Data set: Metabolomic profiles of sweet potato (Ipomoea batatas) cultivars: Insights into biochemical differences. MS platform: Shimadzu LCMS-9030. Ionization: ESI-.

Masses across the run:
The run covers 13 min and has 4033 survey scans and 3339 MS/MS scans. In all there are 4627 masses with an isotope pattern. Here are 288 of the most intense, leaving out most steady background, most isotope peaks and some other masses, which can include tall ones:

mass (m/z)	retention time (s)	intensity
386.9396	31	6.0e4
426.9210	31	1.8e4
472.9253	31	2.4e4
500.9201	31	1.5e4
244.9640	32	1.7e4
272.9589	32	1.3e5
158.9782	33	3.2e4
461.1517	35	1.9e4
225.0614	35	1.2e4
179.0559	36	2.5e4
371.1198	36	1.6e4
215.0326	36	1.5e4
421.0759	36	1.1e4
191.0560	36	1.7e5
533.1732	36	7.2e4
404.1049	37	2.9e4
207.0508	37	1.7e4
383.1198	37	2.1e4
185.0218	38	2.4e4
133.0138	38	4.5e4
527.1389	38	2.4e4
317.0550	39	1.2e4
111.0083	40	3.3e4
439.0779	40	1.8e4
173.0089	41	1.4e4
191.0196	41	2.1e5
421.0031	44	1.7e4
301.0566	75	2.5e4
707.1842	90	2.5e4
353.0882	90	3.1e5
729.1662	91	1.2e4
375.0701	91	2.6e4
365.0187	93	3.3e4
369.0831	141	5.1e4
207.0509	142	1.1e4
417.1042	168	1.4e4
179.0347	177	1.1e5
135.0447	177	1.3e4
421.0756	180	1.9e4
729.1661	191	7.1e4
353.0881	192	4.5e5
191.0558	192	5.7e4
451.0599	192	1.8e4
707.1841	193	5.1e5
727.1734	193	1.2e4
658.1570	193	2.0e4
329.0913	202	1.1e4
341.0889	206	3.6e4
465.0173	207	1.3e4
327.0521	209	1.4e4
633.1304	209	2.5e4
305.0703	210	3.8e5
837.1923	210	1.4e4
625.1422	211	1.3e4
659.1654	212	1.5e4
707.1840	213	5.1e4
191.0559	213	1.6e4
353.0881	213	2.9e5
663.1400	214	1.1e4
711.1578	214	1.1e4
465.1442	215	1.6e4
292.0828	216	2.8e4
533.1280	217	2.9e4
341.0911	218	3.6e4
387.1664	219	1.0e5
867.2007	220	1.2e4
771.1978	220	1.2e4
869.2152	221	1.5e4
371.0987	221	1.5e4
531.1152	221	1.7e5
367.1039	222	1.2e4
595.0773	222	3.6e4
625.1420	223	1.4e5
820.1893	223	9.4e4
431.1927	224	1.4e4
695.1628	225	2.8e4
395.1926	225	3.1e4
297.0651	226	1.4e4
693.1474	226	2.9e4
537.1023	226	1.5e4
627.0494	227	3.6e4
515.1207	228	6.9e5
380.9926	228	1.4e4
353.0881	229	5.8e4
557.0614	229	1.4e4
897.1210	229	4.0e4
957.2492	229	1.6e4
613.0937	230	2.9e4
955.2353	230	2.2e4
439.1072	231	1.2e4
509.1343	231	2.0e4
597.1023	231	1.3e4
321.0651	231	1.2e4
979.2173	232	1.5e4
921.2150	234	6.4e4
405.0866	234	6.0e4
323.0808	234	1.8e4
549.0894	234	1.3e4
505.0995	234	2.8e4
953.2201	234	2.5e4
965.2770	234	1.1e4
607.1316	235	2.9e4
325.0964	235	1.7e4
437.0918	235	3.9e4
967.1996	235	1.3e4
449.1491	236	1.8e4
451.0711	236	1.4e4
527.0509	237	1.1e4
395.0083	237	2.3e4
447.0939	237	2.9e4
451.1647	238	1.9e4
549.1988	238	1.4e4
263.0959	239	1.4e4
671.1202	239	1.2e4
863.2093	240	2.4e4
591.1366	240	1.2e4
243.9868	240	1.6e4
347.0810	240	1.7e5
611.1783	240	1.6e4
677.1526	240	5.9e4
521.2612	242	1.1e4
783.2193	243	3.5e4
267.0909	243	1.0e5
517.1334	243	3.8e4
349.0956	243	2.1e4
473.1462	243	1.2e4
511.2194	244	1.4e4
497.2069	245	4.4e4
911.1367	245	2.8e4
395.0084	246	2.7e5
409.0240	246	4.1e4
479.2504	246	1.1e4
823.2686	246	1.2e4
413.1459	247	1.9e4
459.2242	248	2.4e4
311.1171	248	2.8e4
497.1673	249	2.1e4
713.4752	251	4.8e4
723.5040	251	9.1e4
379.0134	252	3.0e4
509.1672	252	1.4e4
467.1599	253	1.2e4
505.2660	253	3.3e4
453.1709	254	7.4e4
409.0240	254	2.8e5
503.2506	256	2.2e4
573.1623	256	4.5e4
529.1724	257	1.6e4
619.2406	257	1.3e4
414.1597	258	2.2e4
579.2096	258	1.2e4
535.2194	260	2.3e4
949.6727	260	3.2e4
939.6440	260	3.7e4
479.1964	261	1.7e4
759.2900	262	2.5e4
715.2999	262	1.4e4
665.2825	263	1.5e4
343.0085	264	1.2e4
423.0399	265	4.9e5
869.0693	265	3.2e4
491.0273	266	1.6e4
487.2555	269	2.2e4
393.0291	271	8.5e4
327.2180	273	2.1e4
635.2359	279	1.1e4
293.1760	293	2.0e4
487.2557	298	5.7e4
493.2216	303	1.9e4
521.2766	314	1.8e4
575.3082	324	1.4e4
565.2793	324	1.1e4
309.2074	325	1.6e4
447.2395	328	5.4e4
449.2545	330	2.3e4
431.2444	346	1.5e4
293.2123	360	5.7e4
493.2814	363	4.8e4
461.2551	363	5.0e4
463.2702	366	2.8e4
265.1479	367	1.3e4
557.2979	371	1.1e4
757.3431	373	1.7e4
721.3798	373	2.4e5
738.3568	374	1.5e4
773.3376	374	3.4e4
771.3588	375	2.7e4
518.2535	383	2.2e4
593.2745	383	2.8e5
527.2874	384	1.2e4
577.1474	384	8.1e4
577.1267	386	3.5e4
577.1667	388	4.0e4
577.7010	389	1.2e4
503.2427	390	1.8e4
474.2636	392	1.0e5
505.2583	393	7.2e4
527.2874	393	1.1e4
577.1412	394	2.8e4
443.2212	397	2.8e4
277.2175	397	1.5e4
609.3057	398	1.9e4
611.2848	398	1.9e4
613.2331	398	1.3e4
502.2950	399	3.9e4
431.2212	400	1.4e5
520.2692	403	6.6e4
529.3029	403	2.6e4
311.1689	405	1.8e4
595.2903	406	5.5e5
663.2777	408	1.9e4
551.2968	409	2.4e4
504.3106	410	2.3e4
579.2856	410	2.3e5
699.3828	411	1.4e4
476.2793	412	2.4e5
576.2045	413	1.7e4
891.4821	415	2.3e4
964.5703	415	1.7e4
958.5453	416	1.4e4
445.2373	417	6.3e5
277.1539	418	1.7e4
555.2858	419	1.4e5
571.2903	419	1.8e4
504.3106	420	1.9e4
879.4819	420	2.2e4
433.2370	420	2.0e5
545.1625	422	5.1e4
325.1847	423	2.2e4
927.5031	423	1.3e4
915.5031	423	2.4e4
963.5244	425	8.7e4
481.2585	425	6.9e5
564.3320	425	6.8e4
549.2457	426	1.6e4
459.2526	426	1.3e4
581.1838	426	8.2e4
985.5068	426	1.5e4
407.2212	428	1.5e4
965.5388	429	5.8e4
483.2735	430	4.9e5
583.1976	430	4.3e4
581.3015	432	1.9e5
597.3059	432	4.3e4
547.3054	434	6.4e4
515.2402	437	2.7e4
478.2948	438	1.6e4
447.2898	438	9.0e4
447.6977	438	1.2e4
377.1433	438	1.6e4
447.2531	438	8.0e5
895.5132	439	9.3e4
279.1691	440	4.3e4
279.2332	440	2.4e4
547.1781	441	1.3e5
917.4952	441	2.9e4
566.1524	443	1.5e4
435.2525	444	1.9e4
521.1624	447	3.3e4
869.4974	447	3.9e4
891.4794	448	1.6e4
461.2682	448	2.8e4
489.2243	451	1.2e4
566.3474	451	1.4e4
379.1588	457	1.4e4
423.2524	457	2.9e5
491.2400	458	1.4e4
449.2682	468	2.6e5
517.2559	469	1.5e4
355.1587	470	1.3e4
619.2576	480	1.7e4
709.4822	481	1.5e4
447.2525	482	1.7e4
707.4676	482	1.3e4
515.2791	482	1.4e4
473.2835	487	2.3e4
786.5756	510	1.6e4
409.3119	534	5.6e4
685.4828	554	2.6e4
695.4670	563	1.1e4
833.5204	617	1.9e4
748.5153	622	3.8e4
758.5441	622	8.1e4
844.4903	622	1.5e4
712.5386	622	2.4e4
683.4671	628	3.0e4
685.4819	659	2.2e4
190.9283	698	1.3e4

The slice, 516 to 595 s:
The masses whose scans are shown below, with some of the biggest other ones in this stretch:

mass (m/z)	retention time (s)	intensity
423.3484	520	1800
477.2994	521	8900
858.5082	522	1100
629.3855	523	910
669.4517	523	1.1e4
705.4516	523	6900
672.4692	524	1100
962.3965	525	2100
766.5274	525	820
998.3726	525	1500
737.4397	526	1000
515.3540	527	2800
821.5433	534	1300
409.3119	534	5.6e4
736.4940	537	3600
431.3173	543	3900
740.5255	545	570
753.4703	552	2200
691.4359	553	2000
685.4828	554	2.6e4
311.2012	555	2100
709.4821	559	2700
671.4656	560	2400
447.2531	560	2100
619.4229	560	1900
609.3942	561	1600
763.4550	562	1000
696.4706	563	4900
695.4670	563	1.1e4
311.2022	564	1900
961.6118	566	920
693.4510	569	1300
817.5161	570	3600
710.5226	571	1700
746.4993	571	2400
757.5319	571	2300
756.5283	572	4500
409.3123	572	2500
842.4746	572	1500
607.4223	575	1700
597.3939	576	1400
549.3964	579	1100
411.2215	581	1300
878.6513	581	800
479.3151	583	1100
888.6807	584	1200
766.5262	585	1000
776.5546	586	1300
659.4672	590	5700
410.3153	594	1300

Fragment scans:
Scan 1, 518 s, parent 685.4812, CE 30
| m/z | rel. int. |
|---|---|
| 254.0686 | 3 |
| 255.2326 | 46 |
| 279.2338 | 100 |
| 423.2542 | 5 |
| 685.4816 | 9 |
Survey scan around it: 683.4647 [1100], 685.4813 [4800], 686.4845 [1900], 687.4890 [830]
Likely formula C38H71O8P ([M-H]-, ion C38H70O8P-). Likely class: Glycerophospholipids.
Assigned peaks: 685.4816: C38H70O8P- precursor; 279.2338: C18H31O2-; 255.2326: C16H31O2-
Candidates for C38H71O8P [M-H]-, with the chance of each: CCCCCC=CCC=CCCCCCCCC(=O)OCC(COP(=O)(O)OC)OC(=O)CCCCCCCCCCCCCCC (in silico), p=13%; CCCCCCC=CCCCCCCCC(=O)OCC(COP(=O)(O)OC)OC(=O)CCCCCCCC=CCCCCCCCC, p=11%; CCCCCCCC=CCCCCCCCC(=O)OCC(COP(=O)(O)OC)OC(=O)CCCCCCCC=CCCCCCCC, p=4%; other, p=72%

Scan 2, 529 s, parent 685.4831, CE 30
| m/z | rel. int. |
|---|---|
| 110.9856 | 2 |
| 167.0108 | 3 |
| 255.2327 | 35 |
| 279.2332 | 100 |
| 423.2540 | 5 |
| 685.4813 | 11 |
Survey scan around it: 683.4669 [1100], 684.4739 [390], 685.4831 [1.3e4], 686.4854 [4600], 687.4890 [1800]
Likely formula C38H71O8P ([M-H]-, ion C38H70O8P-). Likely class: Glycerophospholipids.
Assigned peaks: 685.4813: C38H70O8P- precursor; 279.2332: C18H31O2-; 255.2327: C16H31O2-
Candidates for C38H71O8P [M-H]-, with the chance of each: CCCCCC=CCC=CCCCCCCCC(=O)OCC(COP(=O)(O)OC)OC(=O)CCCCCCCCCCCCCCC (in silico), p=13%; CCCCCCC=CCCCCCCCC(=O)OCC(COP(=O)(O)OC)OC(=O)CCCCCCCC=CCCCCCCCC, p=11%; CCCCCCCC=CCCCCCCCC(=O)OCC(COP(=O)(O)OC)OC(=O)CCCCCCCC=CCCCCCCC, p=4%; other, p=72%

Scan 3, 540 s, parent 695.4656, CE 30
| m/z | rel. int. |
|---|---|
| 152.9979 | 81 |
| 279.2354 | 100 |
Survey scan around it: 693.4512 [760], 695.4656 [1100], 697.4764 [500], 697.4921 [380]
Ion formula C39H68O8P-; adduct and structure open. A better scan would help confirm this.

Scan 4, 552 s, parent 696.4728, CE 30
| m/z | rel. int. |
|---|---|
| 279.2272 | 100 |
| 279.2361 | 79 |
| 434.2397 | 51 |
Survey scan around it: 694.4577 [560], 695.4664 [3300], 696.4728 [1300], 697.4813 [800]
Ion formula probably C39H68O8P-. The selected precursor is its M+1 isotope peak.

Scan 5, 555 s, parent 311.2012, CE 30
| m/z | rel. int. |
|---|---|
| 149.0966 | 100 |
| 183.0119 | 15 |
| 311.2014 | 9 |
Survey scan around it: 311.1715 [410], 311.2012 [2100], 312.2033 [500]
Likely formula C21H28O2 ([M-H]-, ion C21H27O2-). Likely class: Benzene and substituted derivatives.
Assigned peaks: 311.2014: C21H27O2- precursor; 149.0966: C10H13O- (C11H14O lost)
Candidates for C21H28O2 [M-H]-, with the chance of each: 2-[(3,5-diethyl-2-hydroxyphenyl)methyl]-4,6-diethylphenol, CCc1cc(CC)c(O)c(Cc2cc(CC)cc(CC)c2O)c1, p=10%; Cc1cc(Cc2cc(C)c(C(C)C)cc2O)c(O)cc1C(C)C, p=7%; 2-tert-butyl-6-[(3-tert-butyl-2-hydroxyphenyl)methyl]phenol, CC(C)(C)c1cccc(Cc2cccc(C(C)(C)C)c2O)c1O, p=6%; 4-tert-butyl-2-[(5-tert-butyl-2-hydroxyphenyl)methyl]phenol, CC(C)(C)c1ccc(O)c(Cc2cc(C(C)(C)C)ccc2O)c1, p=6%; other, p=71%

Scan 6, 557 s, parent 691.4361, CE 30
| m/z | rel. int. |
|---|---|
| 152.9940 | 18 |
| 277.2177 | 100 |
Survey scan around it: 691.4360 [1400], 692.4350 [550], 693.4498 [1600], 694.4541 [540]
Probably PA 36:6, C39H65O8P, as [M-H]-. A better scan would help confirm this.
Assigned peaks: 277.2177: C18H29O2-

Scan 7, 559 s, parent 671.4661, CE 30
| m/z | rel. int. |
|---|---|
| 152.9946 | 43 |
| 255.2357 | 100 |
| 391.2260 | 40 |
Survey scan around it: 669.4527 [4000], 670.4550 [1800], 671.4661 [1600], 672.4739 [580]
Ion formula C37H68O8P-; adduct and structure open. A better scan would help confirm this. Much of the strong signal is not assigned to this ion.

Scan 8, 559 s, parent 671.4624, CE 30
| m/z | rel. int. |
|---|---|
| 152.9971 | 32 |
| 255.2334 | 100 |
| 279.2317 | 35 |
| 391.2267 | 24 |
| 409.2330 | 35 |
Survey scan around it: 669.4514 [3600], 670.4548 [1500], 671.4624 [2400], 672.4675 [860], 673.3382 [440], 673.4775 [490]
Ion formula C37H68O8P-; adduct and structure open. Likely class: Glycerophospholipids.
Assigned peaks: 391.2267: C19H36O6P-; 279.2317: C18H31O2-; 255.2334: C16H31O2-

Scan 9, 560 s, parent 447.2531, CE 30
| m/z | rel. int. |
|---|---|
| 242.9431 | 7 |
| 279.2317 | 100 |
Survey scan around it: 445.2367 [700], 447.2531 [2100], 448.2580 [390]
Tentatively CCCCCC=CCC=CCCCCCCCC(=O)OCC(O)COP(=O)(O)OC or a related isomer (C22H41O7P, [M-H]-). Likely class: Glycerophospholipids. A better scan would help confirm this.
Assigned peaks: 279.2317: C18H31O2- (C4H9O5P lost)

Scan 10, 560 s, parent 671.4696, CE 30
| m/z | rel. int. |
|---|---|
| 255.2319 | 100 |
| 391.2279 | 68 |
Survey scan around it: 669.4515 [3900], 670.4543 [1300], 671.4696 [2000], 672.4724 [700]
Likely formula C37H69O8P ([M-H]-, ion C37H68O8P-). Likely class: Glycerophospholipids. A better scan would help confirm this.
Assigned peaks: 255.2319: C16H31O2-

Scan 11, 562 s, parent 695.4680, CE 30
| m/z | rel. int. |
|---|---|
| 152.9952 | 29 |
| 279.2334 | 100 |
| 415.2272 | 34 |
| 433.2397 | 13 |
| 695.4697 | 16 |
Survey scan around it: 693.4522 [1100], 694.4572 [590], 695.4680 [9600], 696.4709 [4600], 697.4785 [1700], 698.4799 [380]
Ion formula C39H68O8P-; adduct and structure open. Likely class: Glycerophospholipids.
Assigned peaks: 695.4697: C39H68O8P- precursor; 415.2272: C21H36O6P-; 279.2334: C18H31O2-; 152.9952: C3H6O5P-

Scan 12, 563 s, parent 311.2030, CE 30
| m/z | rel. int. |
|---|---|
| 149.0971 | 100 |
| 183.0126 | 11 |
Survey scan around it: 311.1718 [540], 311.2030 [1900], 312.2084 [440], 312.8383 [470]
Likely formula C21H28O2 ([M-H]-, ion C21H27O2-). Likely class: Benzene and substituted derivatives.
Assigned peaks: 149.0971: C10H13O- (C11H14O lost)
Candidates for C21H28O2 [M-H]-, with the chance of each: 2-[(3,5-diethyl-2-hydroxyphenyl)methyl]-4,6-diethylphenol, CCc1cc(CC)c(O)c(Cc2cc(CC)cc(CC)c2O)c1, p=10%; Cc1cc(Cc2cc(C)c(C(C)C)cc2O)c(O)cc1C(C)C, p=7%; 2-tert-butyl-6-[(3-tert-butyl-2-hydroxyphenyl)methyl]phenol, CC(C)(C)c1cccc(Cc2cccc(C(C)(C)C)c2O)c1O, p=6%; 4-tert-butyl-2-[(5-tert-butyl-2-hydroxyphenyl)methyl]phenol, CC(C)(C)c1ccc(O)c(Cc2cc(C(C)(C)C)ccc2O)c1, p=6%; other, p=71%

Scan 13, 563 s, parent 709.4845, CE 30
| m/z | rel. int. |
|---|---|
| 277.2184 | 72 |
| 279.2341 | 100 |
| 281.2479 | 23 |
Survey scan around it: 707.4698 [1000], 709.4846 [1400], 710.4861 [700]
Ion formula C40H70O8P-; adduct and structure open.

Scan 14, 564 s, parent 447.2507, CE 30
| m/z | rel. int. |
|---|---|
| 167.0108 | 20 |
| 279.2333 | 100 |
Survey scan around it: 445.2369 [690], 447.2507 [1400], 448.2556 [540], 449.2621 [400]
Tentatively CCCCCC=CCC=CCCCCCCCC(=O)OCC(O)COP(=O)(O)OC or a related isomer (C22H41O7P, [M-H]-). Likely class: Glycerophospholipids.
Assigned peaks: 279.2333: C18H31O2- (C4H9O5P lost); 167.0108: C4H8O5P-

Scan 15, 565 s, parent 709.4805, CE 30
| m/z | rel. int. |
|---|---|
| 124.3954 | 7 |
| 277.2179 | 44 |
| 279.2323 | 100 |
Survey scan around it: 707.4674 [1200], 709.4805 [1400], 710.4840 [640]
Likely formula C40H71O8P ([M-H]-, ion C40H70O8P-). Likely class: Glycerophospholipids. A better scan would help confirm this.
Assigned peaks: 279.2323: C18H31O2-; 277.2179: C18H29O2-
Candidates for C40H71O8P [M-H]-, with the chance of each: CCCCCC=CCC=CCCCCCCCC(=O)OCC(COP(=O)(O)OC)OC(=O)CCCCCCCC=CCC=CCCCCC, p=20%; CCCCC=CCC=CCCCCCCCC(=O)OCC(COP(=O)(O)OCC)OC(=O)CCCCCCCC=CCC=CCCCCC, p=8%; CCC=CCC=CCC=CCCCCCCCC(=O)OC(COC(=O)CCCCCCCC=CCCCCCCCC)COP(=O)(O)OC, p=3%; other, p=69%

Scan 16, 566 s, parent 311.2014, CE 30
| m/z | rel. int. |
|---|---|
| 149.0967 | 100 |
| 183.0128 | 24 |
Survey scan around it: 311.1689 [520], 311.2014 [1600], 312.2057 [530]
Likely formula C21H28O2 ([M-H]-, ion C21H27O2-). Likely class: Benzene and substituted derivatives.
Assigned peaks: 149.0967: C10H13O- (C11H14O lost)
Candidates for C21H28O2 [M-H]-, with the chance of each: 2-[(3,5-diethyl-2-hydroxyphenyl)methyl]-4,6-diethylphenol, CCc1cc(CC)c(O)c(Cc2cc(CC)cc(CC)c2O)c1, p=10%; Cc1cc(Cc2cc(C)c(C(C)C)cc2O)c(O)cc1C(C)C, p=7%; 2-tert-butyl-6-[(3-tert-butyl-2-hydroxyphenyl)methyl]phenol, CC(C)(C)c1cccc(Cc2cccc(C(C)(C)C)c2O)c1O, p=6%; 4-tert-butyl-2-[(5-tert-butyl-2-hydroxyphenyl)methyl]phenol, CC(C)(C)c1ccc(O)c(Cc2cc(C(C)(C)C)ccc2O)c1, p=6%; other, p=71%

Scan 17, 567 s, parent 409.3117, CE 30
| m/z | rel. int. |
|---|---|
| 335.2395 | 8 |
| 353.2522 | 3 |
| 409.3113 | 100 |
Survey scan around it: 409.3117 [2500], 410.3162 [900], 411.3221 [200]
Likely formula C28H42O2 ([M-H]-, ion C28H41O2-).

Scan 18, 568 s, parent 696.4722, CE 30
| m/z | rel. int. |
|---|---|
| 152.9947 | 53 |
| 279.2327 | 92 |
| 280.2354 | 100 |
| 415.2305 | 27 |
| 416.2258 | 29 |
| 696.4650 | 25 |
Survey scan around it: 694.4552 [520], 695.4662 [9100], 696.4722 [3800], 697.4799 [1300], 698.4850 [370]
Ion formula C39H68O8P-; adduct and structure open. The selected precursor is its M+1 isotope peak.

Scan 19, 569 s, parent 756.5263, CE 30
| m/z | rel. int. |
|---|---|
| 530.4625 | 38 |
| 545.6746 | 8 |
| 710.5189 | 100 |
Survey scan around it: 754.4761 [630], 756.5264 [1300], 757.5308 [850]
Ion formula probably C41H74NO11-.
Assigned peaks: 710.5189: C40H72NO9- (CH2O2 lost)

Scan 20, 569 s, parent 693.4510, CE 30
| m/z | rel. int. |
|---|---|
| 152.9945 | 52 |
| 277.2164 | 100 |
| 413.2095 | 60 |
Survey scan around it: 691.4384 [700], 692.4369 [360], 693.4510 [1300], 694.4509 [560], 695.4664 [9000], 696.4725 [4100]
Probably PA 34:2, C37H69O8P, as [M+Na-2H]-. Another ion of the same compound would help confirm this.
Assigned peaks: 413.2095: C21H34O6P-; 277.2164: C18H29O2-

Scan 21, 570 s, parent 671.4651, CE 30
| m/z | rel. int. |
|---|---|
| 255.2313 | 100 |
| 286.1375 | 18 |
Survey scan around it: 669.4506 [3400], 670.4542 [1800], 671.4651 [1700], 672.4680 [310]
Ion formula C37H68O8P-; adduct and structure open. A better scan would help confirm this.

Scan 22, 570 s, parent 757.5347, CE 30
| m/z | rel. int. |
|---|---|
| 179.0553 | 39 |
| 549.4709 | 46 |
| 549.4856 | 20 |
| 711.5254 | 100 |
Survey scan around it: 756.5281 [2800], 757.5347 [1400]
Ion formula probably C41H74NO11-. The selected precursor is its M+1 isotope peak.

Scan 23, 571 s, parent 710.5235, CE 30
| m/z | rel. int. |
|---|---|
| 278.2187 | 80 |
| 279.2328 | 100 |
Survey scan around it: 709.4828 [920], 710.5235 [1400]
Elutes with scan 19, and together they fit one molecule, C40H73NO9, as [M+HCOO]- there and [M-H]- here. Probably HexCer 34:3;O3, C40H73NO9, as [M-H]-. Another ion of the same compound would help confirm this.
Assigned peaks: 279.2328: C18H31O2-

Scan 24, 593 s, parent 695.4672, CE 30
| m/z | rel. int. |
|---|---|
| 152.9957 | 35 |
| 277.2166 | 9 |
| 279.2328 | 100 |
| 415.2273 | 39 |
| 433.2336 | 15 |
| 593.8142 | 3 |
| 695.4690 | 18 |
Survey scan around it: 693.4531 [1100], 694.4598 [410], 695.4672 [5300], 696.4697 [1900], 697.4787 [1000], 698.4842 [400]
Fragments are those of a phosphatidic acid. Mass fits PA 18:2_18:2, C39H69O8P, as [M-H]-.
Assigned peaks: 695.4690: C39H68O8P- precursor; 279.2328: C18H31O2-; 277.2166: C18H29O2-; 152.9957: C3H6O5P-

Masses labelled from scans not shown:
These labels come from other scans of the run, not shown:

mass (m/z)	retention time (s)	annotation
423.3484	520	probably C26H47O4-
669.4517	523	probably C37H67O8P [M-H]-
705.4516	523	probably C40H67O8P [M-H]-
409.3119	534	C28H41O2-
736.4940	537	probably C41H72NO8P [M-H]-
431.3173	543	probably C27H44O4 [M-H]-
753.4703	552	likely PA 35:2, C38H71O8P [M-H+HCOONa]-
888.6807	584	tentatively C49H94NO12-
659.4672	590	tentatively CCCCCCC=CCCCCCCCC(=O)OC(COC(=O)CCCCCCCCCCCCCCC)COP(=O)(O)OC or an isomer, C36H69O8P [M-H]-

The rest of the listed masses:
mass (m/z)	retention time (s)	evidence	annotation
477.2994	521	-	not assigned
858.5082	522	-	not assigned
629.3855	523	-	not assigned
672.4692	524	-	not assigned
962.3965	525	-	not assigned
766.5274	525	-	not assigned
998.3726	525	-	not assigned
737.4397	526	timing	probably [M-H+HCOONa]- of the molecule that gives 669.4517 (C37H67O8P)
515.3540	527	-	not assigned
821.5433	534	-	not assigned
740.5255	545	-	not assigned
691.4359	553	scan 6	likely PA 36:6, C39H65O8P [M-H]-
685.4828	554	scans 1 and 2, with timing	probably [M-H]- of the molecule that gives 753.4703 (likely PA 35:2)
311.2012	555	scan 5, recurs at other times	probably C21H28O2 [M-H]- (perhaps background, or a peak's tail)
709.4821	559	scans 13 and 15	probably C40H71O8P [M-H]-
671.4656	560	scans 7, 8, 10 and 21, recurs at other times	probably C37H69O8P [M-H]- (perhaps background, or a peak's tail)
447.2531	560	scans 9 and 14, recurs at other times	tentatively CCCCCC=CCC=CCCCCCCCC(=O)OCC(O)COP(=O)(O)OC or an isomer, C22H41O7P [M-H]- (perhaps background, or a peak's tail)
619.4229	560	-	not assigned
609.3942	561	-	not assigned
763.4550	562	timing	probably [M-H+HCOONa]- of the molecule that gives 695.4670 (PA 18:2_18:2)
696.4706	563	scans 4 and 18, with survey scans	probably an isotope peak of 695.4670
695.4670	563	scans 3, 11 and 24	PA 18:2_18:2, C39H69O8P [M-H]-
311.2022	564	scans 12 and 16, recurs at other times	probably C21H28O2 [M-H]- (perhaps background, or a peak's tail)
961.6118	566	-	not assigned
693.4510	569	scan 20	likely PA 34:2, C37H69O8P [M+Na-2H]-
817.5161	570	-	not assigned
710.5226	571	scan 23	likely HexCer 34:3;O3, C40H73NO9 [M-H]-
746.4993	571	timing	probably [M+Cl]- of the molecule that gives 710.5226 (likely HexCer 34:3;O3)
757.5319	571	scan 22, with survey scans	probably an isotope peak of 756.5283
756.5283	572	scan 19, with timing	probably [M+HCOO]- of the molecule that gives 710.5226 (likely HexCer 34:3;O3)
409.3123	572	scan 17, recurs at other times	probably C28H42O2 [M-H]- (perhaps background, or a peak's tail)
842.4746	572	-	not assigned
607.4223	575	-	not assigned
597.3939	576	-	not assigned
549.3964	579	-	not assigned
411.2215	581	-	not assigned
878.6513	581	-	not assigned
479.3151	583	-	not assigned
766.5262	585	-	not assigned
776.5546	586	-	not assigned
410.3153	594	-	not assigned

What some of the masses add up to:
- At 523 s, 2 masses probably come from one molecule, C37H67O8P: 669.4517 [M-H]- and 737.4397 [M-H+HCOONa]-.
- At 552 s, 2 masses probably come from one molecule, likely PA 35:2 (C38H71O8P): 753.4703 [M-H+HCOONa]- and 685.4828 [M-H]-.
- At 563 s, 2 masses probably come from one molecule, PA 18:2_18:2 (C39H69O8P): 695.4670 [M-H]- and 763.4550 [M-H+HCOONa]-.
- At 571 s, 3 masses probably come from one molecule, likely HexCer 34:3;O3 (C40H73NO9): 710.5226 [M-H]-, 756.5283 [M+HCOO]- and 746.4993 [M+Cl]-.